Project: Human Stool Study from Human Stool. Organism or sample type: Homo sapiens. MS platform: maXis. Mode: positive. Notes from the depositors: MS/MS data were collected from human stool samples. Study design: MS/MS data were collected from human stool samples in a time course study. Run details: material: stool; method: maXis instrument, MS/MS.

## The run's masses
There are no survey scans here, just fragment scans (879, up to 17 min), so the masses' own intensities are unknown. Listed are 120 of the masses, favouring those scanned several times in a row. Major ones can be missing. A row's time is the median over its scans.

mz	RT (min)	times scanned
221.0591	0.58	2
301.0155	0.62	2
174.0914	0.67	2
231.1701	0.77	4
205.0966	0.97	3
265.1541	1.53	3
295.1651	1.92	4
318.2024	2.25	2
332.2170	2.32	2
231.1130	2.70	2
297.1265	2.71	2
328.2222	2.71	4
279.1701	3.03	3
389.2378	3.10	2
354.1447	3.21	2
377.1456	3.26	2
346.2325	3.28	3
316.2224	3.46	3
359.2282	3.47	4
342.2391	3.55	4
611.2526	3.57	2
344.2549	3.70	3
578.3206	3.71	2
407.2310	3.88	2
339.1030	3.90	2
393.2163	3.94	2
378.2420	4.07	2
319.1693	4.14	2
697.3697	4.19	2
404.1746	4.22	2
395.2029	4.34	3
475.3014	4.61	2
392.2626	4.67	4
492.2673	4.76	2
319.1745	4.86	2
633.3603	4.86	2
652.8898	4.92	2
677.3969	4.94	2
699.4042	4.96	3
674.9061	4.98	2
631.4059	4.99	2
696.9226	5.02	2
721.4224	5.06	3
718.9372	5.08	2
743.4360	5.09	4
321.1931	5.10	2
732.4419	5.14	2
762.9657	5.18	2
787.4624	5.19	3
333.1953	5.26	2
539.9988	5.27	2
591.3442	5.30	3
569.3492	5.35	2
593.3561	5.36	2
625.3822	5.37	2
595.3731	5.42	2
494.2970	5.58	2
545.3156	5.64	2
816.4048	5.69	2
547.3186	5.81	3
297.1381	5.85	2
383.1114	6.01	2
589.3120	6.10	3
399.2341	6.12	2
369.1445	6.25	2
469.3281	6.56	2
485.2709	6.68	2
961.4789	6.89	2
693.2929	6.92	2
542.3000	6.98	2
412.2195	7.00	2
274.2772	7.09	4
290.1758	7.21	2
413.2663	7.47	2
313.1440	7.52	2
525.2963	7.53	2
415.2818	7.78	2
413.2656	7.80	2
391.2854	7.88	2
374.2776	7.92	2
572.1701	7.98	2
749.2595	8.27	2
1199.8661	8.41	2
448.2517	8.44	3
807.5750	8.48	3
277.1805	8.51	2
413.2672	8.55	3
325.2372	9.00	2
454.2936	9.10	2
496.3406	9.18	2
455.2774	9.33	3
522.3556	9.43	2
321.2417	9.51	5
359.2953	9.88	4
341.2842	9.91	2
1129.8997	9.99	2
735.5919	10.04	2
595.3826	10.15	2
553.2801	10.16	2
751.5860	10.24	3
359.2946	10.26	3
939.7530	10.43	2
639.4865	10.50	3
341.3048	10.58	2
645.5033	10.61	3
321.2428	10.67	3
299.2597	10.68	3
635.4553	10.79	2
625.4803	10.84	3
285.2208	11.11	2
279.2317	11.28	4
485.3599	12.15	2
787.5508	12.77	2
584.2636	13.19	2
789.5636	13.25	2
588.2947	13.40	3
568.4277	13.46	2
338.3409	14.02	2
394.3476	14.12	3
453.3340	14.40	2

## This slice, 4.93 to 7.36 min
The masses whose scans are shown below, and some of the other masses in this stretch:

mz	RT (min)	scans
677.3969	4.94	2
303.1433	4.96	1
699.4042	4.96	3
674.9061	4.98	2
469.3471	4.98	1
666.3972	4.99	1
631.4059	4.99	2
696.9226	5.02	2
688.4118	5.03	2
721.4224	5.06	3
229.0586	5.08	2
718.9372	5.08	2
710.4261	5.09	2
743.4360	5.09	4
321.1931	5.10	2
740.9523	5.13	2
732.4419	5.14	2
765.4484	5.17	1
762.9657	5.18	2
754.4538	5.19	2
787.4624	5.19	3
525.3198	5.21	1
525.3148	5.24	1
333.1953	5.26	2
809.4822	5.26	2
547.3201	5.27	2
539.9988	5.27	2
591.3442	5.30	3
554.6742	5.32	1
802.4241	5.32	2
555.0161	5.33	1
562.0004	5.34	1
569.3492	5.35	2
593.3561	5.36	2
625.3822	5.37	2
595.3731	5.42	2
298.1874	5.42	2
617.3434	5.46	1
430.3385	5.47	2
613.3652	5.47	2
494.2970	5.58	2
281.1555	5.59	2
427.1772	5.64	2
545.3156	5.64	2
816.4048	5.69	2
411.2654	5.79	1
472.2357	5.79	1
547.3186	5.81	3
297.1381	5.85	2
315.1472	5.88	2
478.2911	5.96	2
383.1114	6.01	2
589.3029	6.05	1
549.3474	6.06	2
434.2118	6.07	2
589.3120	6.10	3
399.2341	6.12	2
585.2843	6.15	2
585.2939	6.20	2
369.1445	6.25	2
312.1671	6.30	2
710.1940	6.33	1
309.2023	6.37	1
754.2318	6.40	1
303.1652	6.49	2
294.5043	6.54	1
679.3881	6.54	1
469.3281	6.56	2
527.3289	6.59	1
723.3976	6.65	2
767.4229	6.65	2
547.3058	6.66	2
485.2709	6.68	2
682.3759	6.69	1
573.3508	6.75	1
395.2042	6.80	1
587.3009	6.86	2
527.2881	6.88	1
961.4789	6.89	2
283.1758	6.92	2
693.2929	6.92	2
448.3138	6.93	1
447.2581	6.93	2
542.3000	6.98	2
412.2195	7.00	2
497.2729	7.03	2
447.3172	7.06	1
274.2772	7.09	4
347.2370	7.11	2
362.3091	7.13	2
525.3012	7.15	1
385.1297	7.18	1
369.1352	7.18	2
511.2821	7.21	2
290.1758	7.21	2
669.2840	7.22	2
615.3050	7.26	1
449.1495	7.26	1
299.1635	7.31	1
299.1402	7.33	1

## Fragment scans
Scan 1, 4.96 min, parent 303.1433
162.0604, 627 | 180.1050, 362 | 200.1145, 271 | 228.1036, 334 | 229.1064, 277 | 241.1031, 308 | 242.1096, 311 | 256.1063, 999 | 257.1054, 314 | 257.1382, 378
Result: Mass differences fit CH2O2 to 257.1382. Best ion formula, uncertain: C14H23O7+. This ion alone may not settle the call. Some main peaks are unassigned, so the spectrum may be mixed.

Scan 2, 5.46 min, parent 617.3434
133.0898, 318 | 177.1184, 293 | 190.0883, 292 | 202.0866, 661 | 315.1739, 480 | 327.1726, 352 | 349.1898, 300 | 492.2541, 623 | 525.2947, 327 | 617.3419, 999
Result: Unknown.

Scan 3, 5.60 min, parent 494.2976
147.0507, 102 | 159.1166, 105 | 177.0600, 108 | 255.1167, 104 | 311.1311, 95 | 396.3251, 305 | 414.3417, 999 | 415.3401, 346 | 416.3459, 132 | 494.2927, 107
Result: Mass differences fit SO3 to 414.3417. Best ion formula, uncertain: C27H44NO5S+. A better scan would help confirm this. Some main peaks are unassigned, so the spectrum may be mixed.

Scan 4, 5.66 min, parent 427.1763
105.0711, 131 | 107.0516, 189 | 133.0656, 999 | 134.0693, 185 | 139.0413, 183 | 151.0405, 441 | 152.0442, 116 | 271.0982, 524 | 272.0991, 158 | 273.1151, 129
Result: Fragments with one fitting formula: 105.0711 C8H9+.

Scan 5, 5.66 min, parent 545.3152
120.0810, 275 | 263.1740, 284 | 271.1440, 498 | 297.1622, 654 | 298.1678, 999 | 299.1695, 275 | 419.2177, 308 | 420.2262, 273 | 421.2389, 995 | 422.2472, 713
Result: Fragments with one fitting formula: 120.0810 C8H10N+. Often a marker: 120.0810 (phenylalanine immonium); isomers are possible.

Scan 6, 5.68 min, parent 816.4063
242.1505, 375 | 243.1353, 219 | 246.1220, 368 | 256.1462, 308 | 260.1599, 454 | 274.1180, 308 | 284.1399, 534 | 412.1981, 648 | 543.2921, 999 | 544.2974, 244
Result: Likely formula C41H53N9O9 ([M+H]+, ion C41H54N9O9+). Likely class: Polypeptides.

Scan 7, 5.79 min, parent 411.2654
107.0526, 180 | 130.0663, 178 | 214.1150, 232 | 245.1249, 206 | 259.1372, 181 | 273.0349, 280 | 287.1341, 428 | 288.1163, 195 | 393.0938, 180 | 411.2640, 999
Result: Fragments with one fitting formula: 130.0663 C9H8N+. Often a marker: 130.0663 (indole methylene); isomers are possible.

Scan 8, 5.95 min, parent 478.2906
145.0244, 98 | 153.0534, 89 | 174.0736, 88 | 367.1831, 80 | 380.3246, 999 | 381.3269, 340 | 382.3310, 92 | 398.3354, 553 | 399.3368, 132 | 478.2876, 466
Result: Mass differences fit SO3 to 398.3354.

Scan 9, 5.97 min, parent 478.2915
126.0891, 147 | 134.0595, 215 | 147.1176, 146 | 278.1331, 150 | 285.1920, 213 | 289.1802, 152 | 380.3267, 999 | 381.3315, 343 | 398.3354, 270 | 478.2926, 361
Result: Mass differences fit SO3 to 398.3354. Fragments with one fitting formula: 147.1176 C11H15+.

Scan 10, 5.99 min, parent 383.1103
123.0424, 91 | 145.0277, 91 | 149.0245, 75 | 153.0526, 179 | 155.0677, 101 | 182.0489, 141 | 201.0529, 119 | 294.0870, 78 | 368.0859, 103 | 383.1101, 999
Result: Best ion formula, uncertain: C19H20NaO7+.

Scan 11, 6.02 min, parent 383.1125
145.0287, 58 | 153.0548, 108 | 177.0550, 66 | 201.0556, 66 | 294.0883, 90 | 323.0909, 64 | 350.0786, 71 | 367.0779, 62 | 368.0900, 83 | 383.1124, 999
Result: Likely formula C21H18O7 ([M+H]+, ion C21H19O7+).
Ranked candidates for C21H18O7 [M+H]+:
  COc1cc(C=CC2=CC(=O)C(=Cc3cc(O)c(O)c(OC)c3)O2)ccc1O: 0.47
  other: 0.53

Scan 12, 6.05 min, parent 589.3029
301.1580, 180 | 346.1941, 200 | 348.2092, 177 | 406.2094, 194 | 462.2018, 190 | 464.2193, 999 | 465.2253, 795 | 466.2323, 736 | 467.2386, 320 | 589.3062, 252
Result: Likely formula C33H40N4O6 ([M+H]+, ion C33H41N4O6+). Likely class: Tetrapyrroles and derivatives.
Ranked candidates for C33H40N4O6 [M+H]+:
  CC=C1C(=CC2=NC(=Cc3[nH]c(CC4NC(=O)C(CC)=C4C)c(C)c3CCC(=O)O)C(CCC(=O)O)=C2C)NC(=O)C1C (in silico): 0.11
  other: 0.89

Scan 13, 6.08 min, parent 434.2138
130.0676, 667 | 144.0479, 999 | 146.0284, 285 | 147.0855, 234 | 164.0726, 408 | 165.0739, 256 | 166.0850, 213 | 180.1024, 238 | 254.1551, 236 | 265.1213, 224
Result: Unknown.

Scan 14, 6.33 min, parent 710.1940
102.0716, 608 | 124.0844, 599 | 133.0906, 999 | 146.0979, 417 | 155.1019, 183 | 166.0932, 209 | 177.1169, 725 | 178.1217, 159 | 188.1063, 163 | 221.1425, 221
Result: Fragments with one fitting formula: 146.0979 C10H12N+.

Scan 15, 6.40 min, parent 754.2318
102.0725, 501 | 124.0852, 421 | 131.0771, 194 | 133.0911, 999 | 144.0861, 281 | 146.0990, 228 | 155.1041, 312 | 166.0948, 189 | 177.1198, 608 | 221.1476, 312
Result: No confident match or formula.

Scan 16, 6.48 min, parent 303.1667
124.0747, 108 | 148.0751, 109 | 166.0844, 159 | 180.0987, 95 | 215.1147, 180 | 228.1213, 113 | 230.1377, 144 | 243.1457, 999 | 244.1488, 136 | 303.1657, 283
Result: Mass differences fit C2H4O2 to 243.1457. Formula candidates: C12H23N4O5+ 0.88. The first would be C12H22N4O5 as [M+H]+.

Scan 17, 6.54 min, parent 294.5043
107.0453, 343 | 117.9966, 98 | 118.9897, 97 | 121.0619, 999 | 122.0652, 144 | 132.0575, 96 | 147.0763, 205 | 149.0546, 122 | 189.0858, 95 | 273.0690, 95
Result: Not annotated.

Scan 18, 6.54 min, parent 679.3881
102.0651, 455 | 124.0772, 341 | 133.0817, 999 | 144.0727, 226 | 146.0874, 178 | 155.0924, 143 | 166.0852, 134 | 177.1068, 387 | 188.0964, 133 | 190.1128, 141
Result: Fragments with one fitting formula: 124.0772 C7H10NO+.

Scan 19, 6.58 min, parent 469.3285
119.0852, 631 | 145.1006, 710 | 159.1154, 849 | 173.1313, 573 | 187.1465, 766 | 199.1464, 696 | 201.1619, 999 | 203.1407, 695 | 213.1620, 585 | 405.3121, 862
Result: Mass differences fit CH2O2 + H2O to 405.3121. Best ion formula, uncertain: C30H45O4+. A better scan would help confirm this.

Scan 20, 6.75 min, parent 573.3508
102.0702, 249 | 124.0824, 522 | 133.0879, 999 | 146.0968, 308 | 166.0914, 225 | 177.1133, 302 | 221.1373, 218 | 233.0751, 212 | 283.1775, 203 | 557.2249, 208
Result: Fragments with one fitting formula: 146.0968 C10H12N+.

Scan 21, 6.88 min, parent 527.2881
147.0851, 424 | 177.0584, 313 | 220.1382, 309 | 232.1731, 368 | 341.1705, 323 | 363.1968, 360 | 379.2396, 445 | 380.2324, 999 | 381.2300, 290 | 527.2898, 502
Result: Mass differences fit C6H10O4 to 381.2300.

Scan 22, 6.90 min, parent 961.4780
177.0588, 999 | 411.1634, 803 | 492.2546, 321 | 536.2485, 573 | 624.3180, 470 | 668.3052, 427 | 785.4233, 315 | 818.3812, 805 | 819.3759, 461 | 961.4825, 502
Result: Unknown.

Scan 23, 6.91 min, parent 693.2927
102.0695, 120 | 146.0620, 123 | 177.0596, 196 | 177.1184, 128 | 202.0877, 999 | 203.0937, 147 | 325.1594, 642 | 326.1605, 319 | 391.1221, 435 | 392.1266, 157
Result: No annotation.

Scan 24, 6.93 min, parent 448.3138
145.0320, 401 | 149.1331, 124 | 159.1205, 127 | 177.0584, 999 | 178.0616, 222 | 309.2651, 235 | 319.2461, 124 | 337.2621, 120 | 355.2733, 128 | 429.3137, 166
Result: Fragments with one fitting formula: 149.1331 C11H17+.

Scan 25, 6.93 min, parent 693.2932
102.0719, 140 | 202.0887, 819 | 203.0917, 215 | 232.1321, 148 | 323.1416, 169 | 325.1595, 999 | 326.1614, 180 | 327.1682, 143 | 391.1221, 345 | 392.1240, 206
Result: Best ion formula, uncertain: C39H41N4O8+.
Ranked candidates for C39H40N4O8 [M+H]+:
  C=CCOc1c(C)c2c(c3c1CC1C4c5c(cc(C)c(OC)c5OCOC)CC(C(C#N)N1C3CN1C(=O)c3ccccc3C1=O)N4C)OCO2: 0.23
  other: 0.77

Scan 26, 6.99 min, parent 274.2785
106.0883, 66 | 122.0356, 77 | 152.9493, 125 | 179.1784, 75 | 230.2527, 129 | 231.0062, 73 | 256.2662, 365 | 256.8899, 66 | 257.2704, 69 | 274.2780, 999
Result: Not annotated.

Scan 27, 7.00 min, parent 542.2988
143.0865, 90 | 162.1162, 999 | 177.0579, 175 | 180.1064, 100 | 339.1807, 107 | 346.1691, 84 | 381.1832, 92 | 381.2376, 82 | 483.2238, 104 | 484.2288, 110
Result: Mass differences fit C3H9N to 483.2238. Fragments with one fitting formula: 143.0865 C11H11+.

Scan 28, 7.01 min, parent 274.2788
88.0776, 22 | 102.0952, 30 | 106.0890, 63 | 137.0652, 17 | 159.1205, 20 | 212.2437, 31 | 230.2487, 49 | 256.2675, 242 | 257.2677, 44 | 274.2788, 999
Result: Mass differences fit H2O to 256.2675.

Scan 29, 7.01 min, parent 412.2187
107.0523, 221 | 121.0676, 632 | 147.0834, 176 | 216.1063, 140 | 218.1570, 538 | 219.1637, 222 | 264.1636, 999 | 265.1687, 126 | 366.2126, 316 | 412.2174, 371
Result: Mass differences fit CH2O2 to 366.2126.

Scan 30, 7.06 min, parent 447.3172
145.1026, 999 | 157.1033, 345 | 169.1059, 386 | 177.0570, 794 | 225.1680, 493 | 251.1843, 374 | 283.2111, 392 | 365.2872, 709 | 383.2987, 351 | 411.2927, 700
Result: Fragments with one fitting formula: 145.1026 C11H13+.

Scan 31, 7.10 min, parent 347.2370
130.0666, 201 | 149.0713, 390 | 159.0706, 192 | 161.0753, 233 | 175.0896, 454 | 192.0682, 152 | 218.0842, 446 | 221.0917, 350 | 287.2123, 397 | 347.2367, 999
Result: Fragments with one fitting formula: 130.0666 C9H8N+. Often a marker: 130.0666 (indole methylene); isomers are possible.

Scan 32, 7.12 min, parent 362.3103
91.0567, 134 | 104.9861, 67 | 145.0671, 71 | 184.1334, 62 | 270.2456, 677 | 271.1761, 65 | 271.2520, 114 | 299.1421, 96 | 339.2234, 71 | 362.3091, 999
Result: Unknown.

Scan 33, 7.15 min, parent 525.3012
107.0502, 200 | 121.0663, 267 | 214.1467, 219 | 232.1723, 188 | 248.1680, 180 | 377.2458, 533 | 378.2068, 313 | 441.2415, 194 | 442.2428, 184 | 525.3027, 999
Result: Fragments with one fitting formula: 107.0502 C7H7O+.

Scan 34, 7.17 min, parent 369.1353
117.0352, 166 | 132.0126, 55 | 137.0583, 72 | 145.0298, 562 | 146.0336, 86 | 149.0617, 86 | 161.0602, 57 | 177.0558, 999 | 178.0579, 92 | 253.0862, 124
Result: Likely formula C21H20O6 ([M+H]+, ion C21H21O6+). A better scan would help confirm this.

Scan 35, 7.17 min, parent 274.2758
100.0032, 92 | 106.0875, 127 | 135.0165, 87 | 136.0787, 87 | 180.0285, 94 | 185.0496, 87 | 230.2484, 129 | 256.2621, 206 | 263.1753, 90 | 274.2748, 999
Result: Best ion formula, uncertain: C16H36NO2+. A better scan would help confirm this.

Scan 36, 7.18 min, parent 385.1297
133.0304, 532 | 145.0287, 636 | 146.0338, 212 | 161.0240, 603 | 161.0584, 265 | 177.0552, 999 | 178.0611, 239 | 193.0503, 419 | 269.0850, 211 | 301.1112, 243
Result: The ion is C21H21O7+. A better scan would help confirm this. Some main peaks are unassigned, so the spectrum may be mixed.

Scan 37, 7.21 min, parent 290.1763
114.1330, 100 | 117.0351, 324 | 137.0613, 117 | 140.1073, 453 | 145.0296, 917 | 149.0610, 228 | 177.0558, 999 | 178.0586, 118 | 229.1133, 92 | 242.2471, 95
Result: Best ion formula, uncertain: C17H24NO3+.

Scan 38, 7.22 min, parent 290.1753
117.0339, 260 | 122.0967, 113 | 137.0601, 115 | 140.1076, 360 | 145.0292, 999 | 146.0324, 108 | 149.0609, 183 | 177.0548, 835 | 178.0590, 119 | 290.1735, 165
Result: The ion is C17H24NO3+.

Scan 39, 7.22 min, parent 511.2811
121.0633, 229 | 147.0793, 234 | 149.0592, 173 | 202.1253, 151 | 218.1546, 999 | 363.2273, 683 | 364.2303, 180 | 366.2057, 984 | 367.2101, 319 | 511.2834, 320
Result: Best ion formula, uncertain: C29H39N2O6+.

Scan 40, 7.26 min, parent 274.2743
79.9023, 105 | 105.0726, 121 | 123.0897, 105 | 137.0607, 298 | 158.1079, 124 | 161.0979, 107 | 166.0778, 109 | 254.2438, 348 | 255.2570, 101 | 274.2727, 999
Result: Best ion formula, uncertain: C16H36NO2+.

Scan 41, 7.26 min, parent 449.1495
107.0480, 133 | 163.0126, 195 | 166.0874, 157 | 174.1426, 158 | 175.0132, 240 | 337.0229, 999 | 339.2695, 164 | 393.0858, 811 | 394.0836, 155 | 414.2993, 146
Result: Mass differences fit C4H8 to 393.0858.

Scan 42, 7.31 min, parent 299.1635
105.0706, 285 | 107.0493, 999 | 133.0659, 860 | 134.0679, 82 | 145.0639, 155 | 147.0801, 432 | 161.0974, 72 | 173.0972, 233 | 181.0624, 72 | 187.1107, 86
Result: The ion is C19H23O3+.

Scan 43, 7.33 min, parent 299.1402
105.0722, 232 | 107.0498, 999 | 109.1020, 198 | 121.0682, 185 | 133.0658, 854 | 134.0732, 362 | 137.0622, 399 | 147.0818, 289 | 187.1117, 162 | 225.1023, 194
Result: Likely formula C17H18N2O3 ([M+H]+, ion C17H19N2O3+). A better scan would help confirm this.

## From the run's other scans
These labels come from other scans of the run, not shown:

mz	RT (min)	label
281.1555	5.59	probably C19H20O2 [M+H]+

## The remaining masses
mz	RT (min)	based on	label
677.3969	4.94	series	probably an ethoxylated polymer, one of a series with steps of C2H4O
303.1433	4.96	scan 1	tentatively C14H23O7+ (the spectrum may be mixed)
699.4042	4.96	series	probably an ethoxylated polymer, one of a series with steps of C2H4O
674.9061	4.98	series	probably an ethoxylated polymer, one of a series with steps of C2H4O
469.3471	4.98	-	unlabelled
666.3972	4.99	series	probably an ethoxylated polymer, one of a series with steps of C2H4O
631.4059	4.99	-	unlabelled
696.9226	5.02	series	probably an ethoxylated polymer, one of a series with steps of C2H4O
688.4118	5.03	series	probably an ethoxylated polymer, one of a series with steps of C2H4O
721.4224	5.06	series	probably an ethoxylated polymer, one of a series with steps of C2H4O
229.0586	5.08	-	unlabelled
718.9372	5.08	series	probably an ethoxylated polymer, one of a series with steps of C2H4O
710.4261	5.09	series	probably an ethoxylated polymer, one of a series with steps of C2H4O
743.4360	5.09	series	probably an ethoxylated polymer, one of a series with steps of C2H4O
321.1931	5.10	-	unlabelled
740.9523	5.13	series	probably an ethoxylated polymer, one of a series with steps of C2H4O
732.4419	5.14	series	probably an ethoxylated polymer, one of a series with steps of C2H4O
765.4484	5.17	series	probably an ethoxylated polymer, one of a series with steps of C2H4O
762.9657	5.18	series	probably an ethoxylated polymer, one of a series with steps of C2H4O
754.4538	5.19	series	probably an ethoxylated polymer, one of a series with steps of C2H4O
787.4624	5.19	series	probably an ethoxylated polymer, one of a series with steps of C2H4O
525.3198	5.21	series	probably an ethoxylated polymer, one of a series with steps of C2H4O
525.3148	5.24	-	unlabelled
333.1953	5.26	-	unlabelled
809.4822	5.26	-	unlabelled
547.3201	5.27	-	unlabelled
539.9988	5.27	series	probably an ethoxylated polymer, one of a series with steps of C2H4O
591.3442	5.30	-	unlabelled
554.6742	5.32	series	probably an ethoxylated polymer, one of a series with steps of C2H4O
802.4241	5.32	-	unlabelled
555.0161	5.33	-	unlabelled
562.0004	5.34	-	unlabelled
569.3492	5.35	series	probably an ethoxylated polymer, one of a series with steps of C2H4O
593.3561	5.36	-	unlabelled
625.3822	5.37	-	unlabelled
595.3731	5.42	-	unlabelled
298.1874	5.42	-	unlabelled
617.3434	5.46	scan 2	unlabelled
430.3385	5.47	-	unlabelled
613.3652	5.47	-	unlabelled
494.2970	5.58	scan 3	tentatively C27H44NO5S+ (the spectrum may be mixed)
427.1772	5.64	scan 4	unlabelled
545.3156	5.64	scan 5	unlabelled
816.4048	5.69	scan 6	probably C41H53N9O9 [M+H]+
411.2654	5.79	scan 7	unlabelled
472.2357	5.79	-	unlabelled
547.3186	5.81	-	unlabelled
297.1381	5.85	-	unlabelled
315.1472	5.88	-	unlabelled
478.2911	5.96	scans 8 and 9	unlabelled
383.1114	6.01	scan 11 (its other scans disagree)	probably C21H18O7 [M+H]+
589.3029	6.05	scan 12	probably C33H40N4O6 [M+H]+
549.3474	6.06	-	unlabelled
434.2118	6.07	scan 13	unlabelled
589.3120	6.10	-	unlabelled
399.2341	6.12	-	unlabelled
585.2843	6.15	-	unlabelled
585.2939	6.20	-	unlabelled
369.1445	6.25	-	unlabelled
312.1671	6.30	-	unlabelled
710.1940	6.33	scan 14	unlabelled
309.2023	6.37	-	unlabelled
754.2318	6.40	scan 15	unlabelled
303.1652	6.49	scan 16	unlabelled
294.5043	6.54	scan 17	unlabelled
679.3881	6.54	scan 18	unlabelled
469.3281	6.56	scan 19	tentatively C30H45O4+
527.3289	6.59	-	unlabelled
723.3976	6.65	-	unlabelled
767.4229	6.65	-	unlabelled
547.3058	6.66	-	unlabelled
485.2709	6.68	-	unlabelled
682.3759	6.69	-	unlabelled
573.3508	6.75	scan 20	unlabelled
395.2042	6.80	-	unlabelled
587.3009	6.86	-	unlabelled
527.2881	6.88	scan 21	unlabelled
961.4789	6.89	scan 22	unlabelled
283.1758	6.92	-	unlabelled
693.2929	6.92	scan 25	tentatively C39H41N4O8+
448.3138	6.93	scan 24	unlabelled
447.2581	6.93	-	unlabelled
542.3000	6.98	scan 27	unlabelled
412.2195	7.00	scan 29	unlabelled
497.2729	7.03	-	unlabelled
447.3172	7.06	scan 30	unlabelled
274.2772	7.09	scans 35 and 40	tentatively C16H36NO2+
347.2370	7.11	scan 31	unlabelled
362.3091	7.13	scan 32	unlabelled
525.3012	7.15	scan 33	unlabelled
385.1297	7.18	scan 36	probably C21H21O7+ (the spectrum may be mixed)
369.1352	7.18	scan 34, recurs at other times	probably C21H20O6 [M+H]+ (perhaps background, or a peak's tail)
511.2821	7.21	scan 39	tentatively C29H39N2O6+
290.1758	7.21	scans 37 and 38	tentatively C17H24NO3+
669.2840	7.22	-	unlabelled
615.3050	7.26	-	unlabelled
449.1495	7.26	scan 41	unlabelled
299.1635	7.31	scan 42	C19H23O3+
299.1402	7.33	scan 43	probably C17H18N2O3 [M+H]+